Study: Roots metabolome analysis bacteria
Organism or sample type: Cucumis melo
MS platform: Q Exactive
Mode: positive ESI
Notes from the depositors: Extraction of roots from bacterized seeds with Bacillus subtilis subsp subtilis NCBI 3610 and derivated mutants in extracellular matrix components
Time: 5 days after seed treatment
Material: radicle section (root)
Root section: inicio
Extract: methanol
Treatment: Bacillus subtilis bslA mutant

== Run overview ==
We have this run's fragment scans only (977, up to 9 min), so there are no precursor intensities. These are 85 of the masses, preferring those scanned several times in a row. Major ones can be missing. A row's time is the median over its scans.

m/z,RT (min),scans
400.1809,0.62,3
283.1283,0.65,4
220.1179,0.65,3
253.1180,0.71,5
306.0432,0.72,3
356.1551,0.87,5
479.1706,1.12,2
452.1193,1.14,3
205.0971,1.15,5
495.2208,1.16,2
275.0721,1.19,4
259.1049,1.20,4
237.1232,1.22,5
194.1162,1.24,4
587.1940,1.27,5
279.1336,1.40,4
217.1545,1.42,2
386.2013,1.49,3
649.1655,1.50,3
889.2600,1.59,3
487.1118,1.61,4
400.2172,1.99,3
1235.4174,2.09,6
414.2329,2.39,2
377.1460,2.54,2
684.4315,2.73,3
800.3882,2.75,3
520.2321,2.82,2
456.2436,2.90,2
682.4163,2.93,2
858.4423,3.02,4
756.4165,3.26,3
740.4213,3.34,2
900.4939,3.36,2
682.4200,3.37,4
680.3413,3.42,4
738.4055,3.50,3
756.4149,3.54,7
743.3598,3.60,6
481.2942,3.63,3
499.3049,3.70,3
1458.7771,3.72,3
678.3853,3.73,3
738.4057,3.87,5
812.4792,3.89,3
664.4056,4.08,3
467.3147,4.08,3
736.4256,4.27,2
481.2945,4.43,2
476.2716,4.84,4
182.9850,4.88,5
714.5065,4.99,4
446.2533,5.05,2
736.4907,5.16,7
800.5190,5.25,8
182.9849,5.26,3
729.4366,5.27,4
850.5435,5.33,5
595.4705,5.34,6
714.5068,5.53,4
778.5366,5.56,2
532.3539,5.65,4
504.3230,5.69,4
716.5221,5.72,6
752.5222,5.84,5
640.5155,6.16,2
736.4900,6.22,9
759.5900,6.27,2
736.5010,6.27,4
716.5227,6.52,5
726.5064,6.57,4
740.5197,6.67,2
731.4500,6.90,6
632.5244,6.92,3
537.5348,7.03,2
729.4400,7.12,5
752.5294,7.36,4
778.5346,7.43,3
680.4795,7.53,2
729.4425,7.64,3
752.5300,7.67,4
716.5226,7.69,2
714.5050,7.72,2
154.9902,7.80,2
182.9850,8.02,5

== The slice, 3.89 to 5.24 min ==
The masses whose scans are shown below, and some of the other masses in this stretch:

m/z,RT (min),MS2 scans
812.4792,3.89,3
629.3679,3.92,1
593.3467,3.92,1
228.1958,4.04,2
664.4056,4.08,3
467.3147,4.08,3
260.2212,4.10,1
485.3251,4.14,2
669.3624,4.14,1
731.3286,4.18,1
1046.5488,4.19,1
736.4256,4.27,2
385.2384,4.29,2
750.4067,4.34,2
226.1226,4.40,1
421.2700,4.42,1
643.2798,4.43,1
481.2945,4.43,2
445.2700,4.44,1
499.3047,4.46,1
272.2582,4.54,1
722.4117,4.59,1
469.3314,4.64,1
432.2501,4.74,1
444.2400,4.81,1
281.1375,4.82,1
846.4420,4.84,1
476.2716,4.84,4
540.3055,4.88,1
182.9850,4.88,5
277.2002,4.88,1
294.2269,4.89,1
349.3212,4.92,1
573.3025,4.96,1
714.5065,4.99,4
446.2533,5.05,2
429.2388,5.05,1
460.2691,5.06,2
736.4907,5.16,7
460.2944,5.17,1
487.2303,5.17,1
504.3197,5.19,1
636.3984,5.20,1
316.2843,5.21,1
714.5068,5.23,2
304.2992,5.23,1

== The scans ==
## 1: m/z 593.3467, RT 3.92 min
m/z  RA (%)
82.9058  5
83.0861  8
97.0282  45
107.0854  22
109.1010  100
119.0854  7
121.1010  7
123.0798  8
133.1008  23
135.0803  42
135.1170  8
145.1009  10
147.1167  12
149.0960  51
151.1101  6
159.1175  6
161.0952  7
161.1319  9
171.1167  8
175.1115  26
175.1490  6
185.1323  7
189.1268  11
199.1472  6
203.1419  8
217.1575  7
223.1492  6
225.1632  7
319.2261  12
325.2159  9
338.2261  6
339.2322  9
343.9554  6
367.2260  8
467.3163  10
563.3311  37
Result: Ion formula probably C36H49O7+. Another ion of the same compound would help confirm this.
Peaks:
83.0861 = C6H11+
97.0282 = C5H5O2+
107.0854 = C8H11+
109.1010 = C8H13+
119.0854 = C9H11+
121.1010 = C9H13+
123.0798 = C8H11O+
133.1008 = C10H13+
135.0803 = C9H11O+
135.1170 = C10H15+
145.1009 = C11H13+
147.1167 = C11H15+
149.0960 = C10H13O+
159.1175 = C12H15+
161.0952 = C11H13O+
161.1319 = C12H17+
171.1167 = C13H15+
175.1115 = C12H15O+
185.1323 = C14H17+
189.1268 = C13H17O+
199.1472 = C15H19+
203.1419 = C14H19O+
217.1575 = C15H21O+
225.1632 = C17H21+
319.2261 = C20H31O3+
325.2159 = C22H29O2+
339.2322 = C23H31O2+
367.2260 = C24H31O3+
467.3163 = C30H43O4+ (loss of C6H6O3)

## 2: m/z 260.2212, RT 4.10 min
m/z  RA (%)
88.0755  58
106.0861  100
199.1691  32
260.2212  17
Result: Likely N,N-bis(2-hydroxyethyl)decanamide, CCCCCCCCCC(=O)N(CCO)CCO (C14H29NO3, [M+H]+). Class: Fatty Acyls.
Ranked candidates for C14H29NO3 [M+H]+:
N,N-bis(2-hydroxyethyl)decanamide, CCCCCCCCCC(=O)N(CCO)CCO 77%
something else 23%
Peaks:
88.0755 = C4H10NO+ (loss of C10H20O2)
106.0861 = C4H12NO2+ (*N(CCO)CCO)
199.1691 = C12H23O2+ (loss of C2H7NO)
260.2212 = C14H30NO3+ precursor

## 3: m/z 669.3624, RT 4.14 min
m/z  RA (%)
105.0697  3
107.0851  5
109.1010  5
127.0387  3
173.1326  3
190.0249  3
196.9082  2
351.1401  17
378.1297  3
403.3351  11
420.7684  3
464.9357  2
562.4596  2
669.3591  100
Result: Likely formula C36H54O10 ([M+Na]+, ion C36H54NaO10+). Another ion of the same compound would help confirm this.
Peaks:
105.0697 = C8H9+
107.0851 = C8H11+
109.1010 = C8H13+
127.0387 = C6H7O3+
173.1326 = C13H17+
190.0249 = C10H6O4+•
351.1401 = C16H24NaO7+
403.3351 = C30H43+
669.3591 = C36H54NaO10+ precursor

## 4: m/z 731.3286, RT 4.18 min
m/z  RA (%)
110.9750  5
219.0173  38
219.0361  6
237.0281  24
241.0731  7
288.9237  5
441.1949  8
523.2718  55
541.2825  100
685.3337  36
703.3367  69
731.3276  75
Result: Tentative formulas, best first: C40H51N4O5S2+ 0.32. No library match.

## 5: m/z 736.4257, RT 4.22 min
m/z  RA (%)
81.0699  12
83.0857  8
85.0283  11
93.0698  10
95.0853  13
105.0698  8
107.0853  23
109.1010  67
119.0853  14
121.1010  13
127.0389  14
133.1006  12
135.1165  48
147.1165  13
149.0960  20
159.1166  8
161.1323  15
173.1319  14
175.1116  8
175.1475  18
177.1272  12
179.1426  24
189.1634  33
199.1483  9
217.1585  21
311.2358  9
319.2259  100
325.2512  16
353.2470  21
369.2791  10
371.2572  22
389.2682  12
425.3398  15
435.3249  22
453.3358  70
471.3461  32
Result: Likely formula C39H58O12 ([M+NH4]+, ion C39H62NO12+).
Peaks:
81.0699 = C6H9+
83.0857 = C6H11+
85.0283 = C4H5O2+
93.0698 = C7H9+
95.0853 = C7H11+
105.0698 = C8H9+
107.0853 = C8H11+
109.1010 = C8H13+
119.0853 = C9H11+
121.1010 = C9H13+
127.0389 = C6H7O3+
133.1006 = C10H13+
135.1165 = C10H15+
147.1165 = C11H15+
149.0960 = C10H13O+
159.1166 = C12H15+
161.1323 = C12H17+
173.1319 = C13H17+
175.1116 = C12H15O+
175.1475 = C13H19+
177.1272 = C12H17O+
179.1426 = C12H19O+
189.1634 = C14H21+
199.1483 = C15H19+
217.1585 = C15H21O+
311.2358 = C22H31O+
319.2259 = C20H31O3+
325.2512 = C23H33O+
353.2470 = C24H33O2+
369.2791 = C25H37O2+
371.2572 = C24H35O3+
389.2682 = C24H37O4+
425.3398 = C29H45O2+
435.3249 = C30H43O2+
453.3358 = C30H45O3+
471.3461 = C30H47O4+

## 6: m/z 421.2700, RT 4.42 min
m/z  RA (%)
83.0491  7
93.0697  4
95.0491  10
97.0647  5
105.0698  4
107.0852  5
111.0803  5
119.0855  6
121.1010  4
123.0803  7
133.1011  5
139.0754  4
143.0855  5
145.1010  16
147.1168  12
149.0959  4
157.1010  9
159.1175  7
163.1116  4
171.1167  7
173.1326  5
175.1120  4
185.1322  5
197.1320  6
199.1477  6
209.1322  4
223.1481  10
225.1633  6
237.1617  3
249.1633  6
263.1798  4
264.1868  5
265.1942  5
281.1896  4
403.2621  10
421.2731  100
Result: By mass alone: 173.1326 C13H17+, 171.1167 C13H15+, 163.1116 C11H15O+, 157.1010 C12H13+, 149.0959 C10H13O+, 147.1168 C11H15+, 145.1010 C11H13+, 143.0855 C11H11+, 133.1011 C10H13+, 123.0803 C8H11O+, 121.1010 C9H13+, 119.0855 C9H11+, 111.0803 C7H11O+, 107.0852 C8H11+, 105.0698 C8H9+, 97.0647 C6H9O+, 95.0491 C6H7O+, 93.0697 C7H9+, 83.0491 C5H7O+. No formula scored well. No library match.

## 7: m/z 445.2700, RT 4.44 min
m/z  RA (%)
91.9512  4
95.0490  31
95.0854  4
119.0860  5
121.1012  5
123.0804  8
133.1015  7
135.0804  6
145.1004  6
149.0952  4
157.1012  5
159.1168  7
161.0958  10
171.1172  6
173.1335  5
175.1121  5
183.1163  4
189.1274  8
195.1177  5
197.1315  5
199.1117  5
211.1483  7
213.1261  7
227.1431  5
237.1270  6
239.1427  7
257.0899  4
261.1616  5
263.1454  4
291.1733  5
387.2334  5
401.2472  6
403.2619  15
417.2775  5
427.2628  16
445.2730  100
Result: By mass alone: 171.1172 C13H15+, 159.1168 C12H15+, 157.1012 C12H13+, 145.1004 C11H13+, 135.0804 C9H11O+, 133.1015 C10H13+, 123.0804 C8H11O+, 121.1012 C9H13+, 119.0860 C9H11+, 95.0854 C7H11+, 95.0490 C6H7O+. No formula scored well. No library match.

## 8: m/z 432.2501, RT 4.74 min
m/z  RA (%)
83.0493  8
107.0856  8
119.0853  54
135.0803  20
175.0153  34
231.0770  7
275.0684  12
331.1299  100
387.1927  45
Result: Neutral losses: C2H7N to 387.1927. By mass alone: 135.0803 C9H11O+, 119.0853 C9H11+, 107.0856 C8H11+, 83.0493 C5H7O+. Tentative formulas, best first: C21H39NO6P+ 0.50. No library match.

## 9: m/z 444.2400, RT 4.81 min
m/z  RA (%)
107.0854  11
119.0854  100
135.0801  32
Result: By mass alone: 135.0801 C9H11O+, 119.0854 C9H11+, 107.0854 C8H11+. Tentative formulas, best first: C22H38NO6S+ 0.47. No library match.

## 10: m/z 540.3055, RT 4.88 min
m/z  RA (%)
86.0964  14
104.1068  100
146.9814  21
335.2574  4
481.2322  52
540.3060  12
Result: Likely formula C26H48NO7P ([M+Na]+, ion C26H48NNaO7P+). Class: Glycerophospholipids.
Peaks:
86.0964 = C5H12N+
104.1068 = C5H14NO+
146.9814 = C2H5NaO4P+
335.2574 = C21H35O3+
481.2322 = C23H39NaO7P+ (loss of C3H9N)
540.3060 = C26H48NNaO7P+ precursor

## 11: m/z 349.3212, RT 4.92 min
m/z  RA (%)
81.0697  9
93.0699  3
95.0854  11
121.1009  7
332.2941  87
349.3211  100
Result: A weak lead: FA 18:3 amide of putrescine, C22H40N2O, [M+H]+.
Peaks:
81.0697 = C6H9+
93.0699 = C7H9+
95.0854 = C7H11+
121.1009 = C9H13+
332.2941 = C22H38NO+ (loss of NH3)
349.3211 = C22H41N2O+ precursor

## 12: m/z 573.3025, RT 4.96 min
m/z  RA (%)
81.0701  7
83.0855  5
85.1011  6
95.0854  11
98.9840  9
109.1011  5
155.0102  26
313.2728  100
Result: Ion formula probably C25H50O12P+. Another ion of the same compound would help confirm this.
Peaks:
81.0701 = C6H9+
83.0855 = C6H11+
85.1011 = C6H13+
95.0854 = C7H11+
98.9840 = H4O4P+
109.1011 = C8H13+
155.0102 = C3H8O5P+
313.2728 = C19H37O3+

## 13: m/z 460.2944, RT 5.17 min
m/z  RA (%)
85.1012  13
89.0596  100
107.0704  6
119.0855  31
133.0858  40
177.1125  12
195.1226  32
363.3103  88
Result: Likely CCCCCCCCCCCCOCCOCCOCCOCCOS(=O)(=O)O or a close isomer (C20H42O8S, [M+NH4]+). Class: Organic sulfuric acids and derivatives.
Peaks:
85.1012 = C6H13+
89.0596 = C4H9O2+
107.0704 = C4H11O3+
119.0855 = C9H11+
133.0858 = C6H13O3+
177.1125 = C8H17O4+
195.1226 = C8H19O5+
363.3103 = C20H43O5+ (loss of H3NO3S)

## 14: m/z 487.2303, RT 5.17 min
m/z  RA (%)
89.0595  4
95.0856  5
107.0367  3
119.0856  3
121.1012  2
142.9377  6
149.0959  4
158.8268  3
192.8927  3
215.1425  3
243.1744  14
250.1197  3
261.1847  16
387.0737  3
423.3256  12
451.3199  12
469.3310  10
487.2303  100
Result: Appears at about the same time as scan 13, and together they fit one molecule, C20H42O8S, as [M+NH4]+ there and [M+2Na-H]+ here. From this scan alone: By mass alone: 149.0959 C10H13O+, 121.1012 C9H13+, 119.0856 C9H11+, 95.0856 C7H11+, 89.0595 C4H9O2+. Possible markers: 89.0595 (polyethylene glycol unit). No formula scored well. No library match.

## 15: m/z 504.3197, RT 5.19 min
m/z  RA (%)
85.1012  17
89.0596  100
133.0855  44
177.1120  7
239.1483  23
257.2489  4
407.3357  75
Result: Likely C12-alkyl-5-ethoxy-sulfate, CCCCCCCCCCCCOCCOCCOCCOCCOCCOS(=O)(=O)O or a close isomer (C22H46O9S, [M+NH4]+). Class: Organic sulfuric acids and derivatives.
Peaks:
85.1012 = C6H13+
89.0596 = C4H9O2+
133.0855 = C6H13O3+
177.1120 = C8H17O4+
239.1483 = C10H23O6+
407.3357 = C22H47O6+ (loss of H3NO3S)

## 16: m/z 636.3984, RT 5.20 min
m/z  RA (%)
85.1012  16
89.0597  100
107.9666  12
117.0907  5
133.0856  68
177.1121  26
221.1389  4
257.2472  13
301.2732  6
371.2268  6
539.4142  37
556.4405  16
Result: Likely CCCCCCCCCCCCOCCOCCOCCOCCOCCOCCOCCOCCOS(=O)(=O)O or a close isomer (C28H58O12S, [M+NH4]+). Class: Organic sulfuric acids and derivatives.
Peaks:
85.1012 = C6H13+
89.0597 = C4H9O2+
117.0907 = C6H13O2+
133.0856 = C6H13O3+
177.1121 = C8H17O4+
221.1389 = C10H21O5+
257.2472 = C16H33O2+
301.2732 = C18H37O3+
371.2268 = C16H35O9+
539.4142 = C28H59O9+ (loss of H3NO3S)

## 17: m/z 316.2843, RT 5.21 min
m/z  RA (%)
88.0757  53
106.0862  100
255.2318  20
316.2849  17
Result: Likely N,N-bis(2-hydroxyethyl)tetradecanamide, CCCCCCCCCCCCCC(=O)N(CCO)CCO or a close isomer (C18H37NO3, [M+H]+). Class: Fatty Acyls.
Peaks:
88.0757 = C4H10NO+
106.0862 = C4H12NO2+
255.2318 = C16H31O2+ (loss of C2H7NO)
316.2849 = C18H38NO3+ precursor

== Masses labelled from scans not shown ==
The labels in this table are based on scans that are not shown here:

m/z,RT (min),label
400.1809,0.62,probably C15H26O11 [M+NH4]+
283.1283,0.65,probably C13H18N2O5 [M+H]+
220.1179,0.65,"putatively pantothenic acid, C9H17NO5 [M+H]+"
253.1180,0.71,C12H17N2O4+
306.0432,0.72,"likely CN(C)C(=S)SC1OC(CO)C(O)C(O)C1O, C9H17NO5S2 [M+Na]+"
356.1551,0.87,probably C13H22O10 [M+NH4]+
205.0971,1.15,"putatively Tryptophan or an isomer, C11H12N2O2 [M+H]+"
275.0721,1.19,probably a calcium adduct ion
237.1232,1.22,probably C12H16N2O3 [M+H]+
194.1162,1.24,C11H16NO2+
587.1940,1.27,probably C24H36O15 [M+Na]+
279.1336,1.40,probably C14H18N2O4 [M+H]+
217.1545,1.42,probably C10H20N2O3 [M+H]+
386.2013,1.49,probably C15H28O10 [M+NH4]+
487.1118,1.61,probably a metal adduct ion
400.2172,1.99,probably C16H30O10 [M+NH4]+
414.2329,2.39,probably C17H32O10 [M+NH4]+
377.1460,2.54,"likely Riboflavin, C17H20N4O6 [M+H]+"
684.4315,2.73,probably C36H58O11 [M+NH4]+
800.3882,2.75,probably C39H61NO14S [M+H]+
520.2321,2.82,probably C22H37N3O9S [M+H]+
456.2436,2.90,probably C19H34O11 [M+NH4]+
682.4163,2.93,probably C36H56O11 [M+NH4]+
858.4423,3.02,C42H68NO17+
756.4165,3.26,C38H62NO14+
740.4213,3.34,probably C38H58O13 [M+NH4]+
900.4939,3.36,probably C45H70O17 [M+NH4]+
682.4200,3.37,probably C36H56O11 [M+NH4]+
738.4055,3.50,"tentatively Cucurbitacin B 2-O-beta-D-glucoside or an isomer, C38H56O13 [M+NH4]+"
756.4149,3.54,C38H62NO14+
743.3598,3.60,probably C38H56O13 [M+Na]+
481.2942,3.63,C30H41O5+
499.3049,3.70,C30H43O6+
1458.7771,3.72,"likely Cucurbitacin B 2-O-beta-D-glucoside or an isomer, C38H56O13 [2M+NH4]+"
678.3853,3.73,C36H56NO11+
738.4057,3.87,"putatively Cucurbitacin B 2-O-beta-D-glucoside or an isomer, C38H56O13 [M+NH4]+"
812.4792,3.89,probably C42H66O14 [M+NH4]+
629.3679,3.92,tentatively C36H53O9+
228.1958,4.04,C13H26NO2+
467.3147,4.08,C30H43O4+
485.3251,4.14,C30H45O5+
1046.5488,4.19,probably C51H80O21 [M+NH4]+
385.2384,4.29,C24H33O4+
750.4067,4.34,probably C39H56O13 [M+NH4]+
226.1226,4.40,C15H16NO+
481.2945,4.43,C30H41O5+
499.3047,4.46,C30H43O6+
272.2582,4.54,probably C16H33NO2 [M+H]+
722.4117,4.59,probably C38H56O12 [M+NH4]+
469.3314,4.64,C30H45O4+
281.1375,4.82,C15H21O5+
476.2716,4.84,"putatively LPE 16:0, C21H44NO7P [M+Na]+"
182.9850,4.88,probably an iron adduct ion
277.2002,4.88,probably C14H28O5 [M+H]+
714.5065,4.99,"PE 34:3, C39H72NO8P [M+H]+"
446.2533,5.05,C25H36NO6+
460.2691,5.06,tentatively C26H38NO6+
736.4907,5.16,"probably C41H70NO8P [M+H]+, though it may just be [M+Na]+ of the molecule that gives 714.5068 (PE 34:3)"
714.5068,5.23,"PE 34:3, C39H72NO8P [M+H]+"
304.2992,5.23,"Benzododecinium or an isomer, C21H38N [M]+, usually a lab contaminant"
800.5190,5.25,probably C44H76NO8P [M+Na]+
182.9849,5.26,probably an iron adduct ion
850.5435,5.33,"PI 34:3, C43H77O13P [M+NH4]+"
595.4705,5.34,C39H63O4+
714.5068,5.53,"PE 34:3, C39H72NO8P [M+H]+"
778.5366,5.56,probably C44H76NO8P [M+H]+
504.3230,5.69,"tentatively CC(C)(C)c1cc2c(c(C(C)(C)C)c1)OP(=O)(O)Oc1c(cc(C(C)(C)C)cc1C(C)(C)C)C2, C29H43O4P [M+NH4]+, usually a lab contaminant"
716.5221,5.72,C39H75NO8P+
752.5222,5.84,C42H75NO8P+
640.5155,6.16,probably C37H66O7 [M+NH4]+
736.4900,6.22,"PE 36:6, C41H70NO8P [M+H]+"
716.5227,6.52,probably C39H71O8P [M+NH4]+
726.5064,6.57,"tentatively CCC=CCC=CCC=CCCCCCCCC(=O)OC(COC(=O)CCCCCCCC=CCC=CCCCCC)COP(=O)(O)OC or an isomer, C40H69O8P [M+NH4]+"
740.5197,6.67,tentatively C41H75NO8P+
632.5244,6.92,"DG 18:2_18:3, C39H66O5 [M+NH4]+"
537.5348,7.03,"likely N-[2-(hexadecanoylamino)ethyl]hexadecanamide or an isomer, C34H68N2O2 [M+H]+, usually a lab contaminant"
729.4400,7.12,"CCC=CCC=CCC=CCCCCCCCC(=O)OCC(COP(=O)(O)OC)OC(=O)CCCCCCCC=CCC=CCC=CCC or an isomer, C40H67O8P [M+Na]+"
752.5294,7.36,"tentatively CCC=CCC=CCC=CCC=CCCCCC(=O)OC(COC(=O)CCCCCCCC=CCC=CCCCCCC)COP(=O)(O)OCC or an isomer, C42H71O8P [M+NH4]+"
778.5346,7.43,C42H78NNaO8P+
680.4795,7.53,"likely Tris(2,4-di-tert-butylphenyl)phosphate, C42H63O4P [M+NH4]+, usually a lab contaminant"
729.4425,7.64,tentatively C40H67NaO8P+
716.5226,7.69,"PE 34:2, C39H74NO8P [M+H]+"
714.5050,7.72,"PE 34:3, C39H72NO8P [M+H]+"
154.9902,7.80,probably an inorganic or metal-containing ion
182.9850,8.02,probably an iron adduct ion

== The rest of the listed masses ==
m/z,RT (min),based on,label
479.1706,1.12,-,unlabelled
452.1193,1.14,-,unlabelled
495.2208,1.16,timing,probably [2M+Na]+ of the molecule that gives 237.1232 (C12H16N2O3)
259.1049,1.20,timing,probably [M+Na]+ of the molecule that gives 237.1232 (C12H16N2O3)
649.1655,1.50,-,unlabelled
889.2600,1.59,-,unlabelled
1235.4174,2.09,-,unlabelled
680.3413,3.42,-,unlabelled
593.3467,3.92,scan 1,tentatively C36H49O7+
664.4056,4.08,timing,probably [M+NH4]+ of the molecule that gives 669.3624 (C36H54O10)
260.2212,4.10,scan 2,"likely N,N-bis(2-hydroxyethyl)decanamide, C14H29NO3 [M+H]+, usually a lab contaminant"
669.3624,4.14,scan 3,probably C36H54O10 [M+Na]+
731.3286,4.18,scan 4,unlabelled
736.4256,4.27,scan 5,probably C39H58O12 [M+NH4]+
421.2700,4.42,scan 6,unlabelled
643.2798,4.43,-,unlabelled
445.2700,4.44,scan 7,unlabelled
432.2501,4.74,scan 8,unlabelled
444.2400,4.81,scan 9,unlabelled
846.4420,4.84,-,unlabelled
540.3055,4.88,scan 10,probably C26H48NO7P [M+Na]+
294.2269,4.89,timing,probably [M+NH4]+ of the molecule that gives 277.2002 (C14H28O5)
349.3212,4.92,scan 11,"tentatively FA 18:3 amide of putrescine, C22H40N2O [M+H]+"
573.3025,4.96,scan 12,tentatively C25H50O12P+
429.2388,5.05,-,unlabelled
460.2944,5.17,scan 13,"likely CCCCCCCCCCCCOCCOCCOCCOCCOS(=O)(=O)O or an isomer, C20H42O8S [M+NH4]+, usually a lab contaminant"
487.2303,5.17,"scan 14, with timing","probably [M+2Na-H]+ of the molecule that gives 460.2944 (likely CCCCCCCCCCCCOCCOCCOCCOCCOS(=O)(=O)O or an isomer), usually a lab contaminant"
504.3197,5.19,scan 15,"likely C12-alkyl-5-ethoxy-sulfate or an isomer, C22H46O9S [M+NH4]+, usually a lab contaminant"
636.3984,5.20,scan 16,"likely CCCCCCCCCCCCOCCOCCOCCOCCOCCOCCOCCOCCOS(=O)(=O)O or an isomer, C28H58O12S [M+NH4]+, usually a lab contaminant"
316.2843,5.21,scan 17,"likely N,N-bis(2-hydroxyethyl)tetradecanamide or an isomer, C18H37NO3 [M+H]+, usually a lab contaminant"
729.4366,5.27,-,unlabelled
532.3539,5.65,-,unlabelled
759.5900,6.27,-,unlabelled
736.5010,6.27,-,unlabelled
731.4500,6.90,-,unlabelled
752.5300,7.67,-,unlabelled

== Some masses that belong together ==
- At 1.22 min, 3 masses probably come from one molecule, C12H16N2O3: 237.1232 [M+H]+, 259.1049 [M+Na]+ and 495.2208 [2M+Na]+.
- At 4.14 min, 2 masses probably come from one molecule, C36H54O10: 669.3624 [M+Na]+ and 664.4056 [M+NH4]+.
- At 4.88 min, 2 masses probably come from one molecule, C14H28O5: 277.2002 [M+H]+ and 294.2269 [M+NH4]+.
- At 5.17 min, 2 masses probably come from one molecule, likely CCCCCCCCCCCCOCCOCCOCCOCCOS(=O)(=O)O or an isomer (C20H42O8S), usually a lab contaminant: 460.2944 [M+NH4]+ and 487.2303 [M+2Na-H]+.